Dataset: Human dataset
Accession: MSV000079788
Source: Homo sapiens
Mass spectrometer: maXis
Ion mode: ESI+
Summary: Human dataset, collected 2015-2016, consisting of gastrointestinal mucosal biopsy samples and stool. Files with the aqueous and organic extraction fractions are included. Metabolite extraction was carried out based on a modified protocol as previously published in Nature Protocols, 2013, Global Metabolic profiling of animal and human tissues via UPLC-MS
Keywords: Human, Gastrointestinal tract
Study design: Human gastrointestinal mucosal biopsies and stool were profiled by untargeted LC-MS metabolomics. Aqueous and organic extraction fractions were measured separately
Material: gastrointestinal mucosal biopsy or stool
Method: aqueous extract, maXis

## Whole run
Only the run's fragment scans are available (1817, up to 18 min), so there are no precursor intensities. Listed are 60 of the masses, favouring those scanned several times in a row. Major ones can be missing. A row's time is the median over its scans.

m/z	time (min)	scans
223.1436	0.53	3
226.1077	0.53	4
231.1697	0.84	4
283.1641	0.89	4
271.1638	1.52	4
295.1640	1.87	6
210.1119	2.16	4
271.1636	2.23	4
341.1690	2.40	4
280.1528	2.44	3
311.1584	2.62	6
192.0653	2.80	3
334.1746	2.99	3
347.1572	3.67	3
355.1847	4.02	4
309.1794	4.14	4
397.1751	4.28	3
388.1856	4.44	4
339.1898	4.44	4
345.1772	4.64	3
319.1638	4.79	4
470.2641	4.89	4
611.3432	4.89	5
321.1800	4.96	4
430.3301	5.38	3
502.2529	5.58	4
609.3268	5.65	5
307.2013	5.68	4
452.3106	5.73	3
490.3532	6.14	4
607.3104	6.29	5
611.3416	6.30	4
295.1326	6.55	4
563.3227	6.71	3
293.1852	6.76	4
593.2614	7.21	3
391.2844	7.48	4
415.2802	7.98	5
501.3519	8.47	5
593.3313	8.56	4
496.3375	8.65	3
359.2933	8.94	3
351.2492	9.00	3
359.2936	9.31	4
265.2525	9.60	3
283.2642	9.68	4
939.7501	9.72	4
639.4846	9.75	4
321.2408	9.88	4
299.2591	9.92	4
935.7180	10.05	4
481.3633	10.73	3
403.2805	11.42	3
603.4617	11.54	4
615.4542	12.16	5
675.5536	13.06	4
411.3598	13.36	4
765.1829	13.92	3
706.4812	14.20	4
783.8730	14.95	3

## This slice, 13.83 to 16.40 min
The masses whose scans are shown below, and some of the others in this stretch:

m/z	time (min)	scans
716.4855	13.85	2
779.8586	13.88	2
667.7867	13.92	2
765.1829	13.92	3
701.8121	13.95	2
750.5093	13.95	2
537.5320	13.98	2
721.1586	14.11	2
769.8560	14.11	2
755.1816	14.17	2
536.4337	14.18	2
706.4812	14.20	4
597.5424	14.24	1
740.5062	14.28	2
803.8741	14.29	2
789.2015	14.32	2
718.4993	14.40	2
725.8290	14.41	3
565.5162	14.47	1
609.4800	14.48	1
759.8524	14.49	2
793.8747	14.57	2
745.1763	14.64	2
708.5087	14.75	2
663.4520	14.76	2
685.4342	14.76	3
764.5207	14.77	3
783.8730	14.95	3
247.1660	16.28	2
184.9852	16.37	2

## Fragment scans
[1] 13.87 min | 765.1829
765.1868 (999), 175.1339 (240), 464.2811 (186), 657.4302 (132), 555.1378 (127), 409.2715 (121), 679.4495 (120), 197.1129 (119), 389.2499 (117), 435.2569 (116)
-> Best ion formula, uncertain: C32H38NaO20+.

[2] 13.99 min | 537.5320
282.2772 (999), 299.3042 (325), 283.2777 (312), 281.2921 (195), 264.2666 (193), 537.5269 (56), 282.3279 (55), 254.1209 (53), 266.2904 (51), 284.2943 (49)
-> Best ion formula, uncertain: C34H69N2O2+. (p = 0.64).
Peaks:
m/z 299.3042 C18H39N2O+
m/z 284.2943 C18H38NO+
m/z 282.2772 C18H36NO+
m/z 264.2666 C18H34N+
Chance of each structure for C34H68N2O2 [M+H]+:
N-[2-(hexadecanoylamino)ethyl]hexadecanamide, CCCCCCCCCCCCCCCC(=O)NCCNC(=O)CCCCCCCCCCCCCCC: 0.38
something else: 0.62

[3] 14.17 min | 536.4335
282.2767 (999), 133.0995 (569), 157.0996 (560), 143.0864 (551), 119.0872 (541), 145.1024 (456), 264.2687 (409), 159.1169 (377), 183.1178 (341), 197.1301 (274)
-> Small ions: 159.1169 C12H15+, 143.0864 C11H11+.

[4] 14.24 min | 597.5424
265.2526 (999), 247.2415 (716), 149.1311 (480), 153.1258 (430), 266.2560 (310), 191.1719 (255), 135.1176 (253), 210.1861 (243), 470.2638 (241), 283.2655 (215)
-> Small ions: 135.1176 C10H15+.

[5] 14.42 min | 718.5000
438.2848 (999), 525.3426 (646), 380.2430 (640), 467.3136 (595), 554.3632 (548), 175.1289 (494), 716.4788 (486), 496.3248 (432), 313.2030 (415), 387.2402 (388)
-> No annotation.

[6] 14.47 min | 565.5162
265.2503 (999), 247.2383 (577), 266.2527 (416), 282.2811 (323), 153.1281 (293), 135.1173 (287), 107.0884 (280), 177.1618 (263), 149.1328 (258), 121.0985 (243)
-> Best ion formula, uncertain: C36H69O4+. The call may need more than this one scan. Much of the strong signal is not assigned to this ion.

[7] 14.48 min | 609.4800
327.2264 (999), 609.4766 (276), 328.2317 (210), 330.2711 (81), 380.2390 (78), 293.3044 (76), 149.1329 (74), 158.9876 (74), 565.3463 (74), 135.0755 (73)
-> Small ions: 149.1329 C11H17+.

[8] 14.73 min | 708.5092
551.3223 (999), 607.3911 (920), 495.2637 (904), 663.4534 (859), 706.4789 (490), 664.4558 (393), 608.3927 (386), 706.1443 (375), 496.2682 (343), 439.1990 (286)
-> Tentative formulas, best first: C37H76NO7P2+, score 0.12. Neutral losses: C2H7N to 663.4534.

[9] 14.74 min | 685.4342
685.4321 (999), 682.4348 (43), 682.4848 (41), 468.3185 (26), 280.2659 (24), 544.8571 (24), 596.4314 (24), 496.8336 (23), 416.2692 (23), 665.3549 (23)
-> Composition C42H63NaO4P+; not identified further. Another ion of the same compound would help confirm this.

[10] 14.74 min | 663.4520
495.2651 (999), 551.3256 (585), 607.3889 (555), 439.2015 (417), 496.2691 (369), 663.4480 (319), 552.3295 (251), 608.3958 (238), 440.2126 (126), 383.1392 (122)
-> Level 2: Tris(2,4-di-tert-butylphenyl)phosphate | C42H63O4P | [M+H]+ | CC(C)(C)c1ccc(OP(=O)(Oc2ccc(C(C)(C)C)cc2C(C)(C)C)Oc2ccc(C(C)(C)C)cc2C(C)(C)C)c(C(C)(C)C)c1.
Peaks:
m/z 663.4480 C42H64O4P+ precursor
m/z 608.3958 C38H57O4P+•
m/z 607.3889 C38H56O4P+
m/z 551.3256 C34H48O4P+
m/z 495.2651 C30H40O4P+
m/z 440.2126 C26H33O4P+•
m/z 439.2015 C26H32O4P+
m/z 383.1392 C22H24O4P+

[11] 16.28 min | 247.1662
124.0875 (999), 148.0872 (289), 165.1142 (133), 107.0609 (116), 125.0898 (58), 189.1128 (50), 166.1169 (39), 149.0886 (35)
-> Best ion formula, uncertain: C12H19N6+. (p = 0.74).
Peaks:
m/z 189.1128 C10H13N4+
m/z 165.1142 C8H13N4+
m/z 148.0872 C8H10N3+
m/z 124.0875 C6H10N3+
m/z 107.0609 C6H7N2+

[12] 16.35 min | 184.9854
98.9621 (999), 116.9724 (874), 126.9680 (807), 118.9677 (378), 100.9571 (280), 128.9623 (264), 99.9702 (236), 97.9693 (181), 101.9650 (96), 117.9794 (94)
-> Reads as inorganic or metal-containing ion. (p = 0.80)

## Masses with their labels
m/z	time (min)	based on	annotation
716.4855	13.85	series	probably an ethoxylated polymer, in a series with steps of C2H4O
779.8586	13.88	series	probably an ethoxylated polymer, in a series with steps of C2H4O
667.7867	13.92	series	probably an ethoxylated polymer, in a series with steps of C2H4O
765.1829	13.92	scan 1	tentatively C32H38NaO20+, in a PEG-type series, so probably a contaminant
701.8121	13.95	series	probably an ethoxylated polymer, in a series with steps of C2H4O
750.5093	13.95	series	probably an ethoxylated polymer, in a series with steps of C2H4O
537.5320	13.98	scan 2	tentatively C34H69N2O2+
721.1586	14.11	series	probably an ethoxylated polymer, in a series with steps of C2H4O
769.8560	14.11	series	probably an ethoxylated polymer, in a series with steps of C2H4O
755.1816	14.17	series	probably an ethoxylated polymer, in a series with steps of C2H4O
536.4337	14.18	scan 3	unlabelled
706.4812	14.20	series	probably an ethoxylated polymer, in a series with steps of C2H4O
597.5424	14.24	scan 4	unlabelled
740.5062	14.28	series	probably an ethoxylated polymer, in a series with steps of C2H4O
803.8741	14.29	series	probably an ethoxylated polymer, in a series with steps of C2H4O
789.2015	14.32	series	probably an ethoxylated polymer, in a series with steps of C2H4O
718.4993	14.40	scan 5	unlabelled
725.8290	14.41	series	probably an ethoxylated polymer, in a series with steps of C2H4O
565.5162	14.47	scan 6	tentatively C36H69O4+ (the spectrum may be mixed)
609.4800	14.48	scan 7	unlabelled
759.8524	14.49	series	probably an ethoxylated polymer, in a series with steps of C2H4O
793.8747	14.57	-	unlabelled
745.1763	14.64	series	probably an ethoxylated polymer, in a series with steps of C2H4O
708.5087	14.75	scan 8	unlabelled
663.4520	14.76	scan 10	putatively Tris(2,4-di-tert-butylphenyl)phosphate, C42H63O4P [M+H]+, usually a lab contaminant
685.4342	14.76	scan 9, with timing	probably [M+Na]+ of the molecule that gives 663.4520 (putatively Tris(2,4-di-tert-butylphenyl)phosphate), usually a lab contaminant
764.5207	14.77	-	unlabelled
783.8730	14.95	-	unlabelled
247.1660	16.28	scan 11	tentatively C12H19N6+
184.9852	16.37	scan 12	probably an inorganic or metal-containing ion

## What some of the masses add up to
- At 14.76 min, 2 masses probably come from one molecule, putatively Tris(2,4-di-tert-butylphenyl)phosphate (C42H63O4P), usually a lab contaminant: 663.4520 [M+H]+ and 685.4342 [M+Na]+.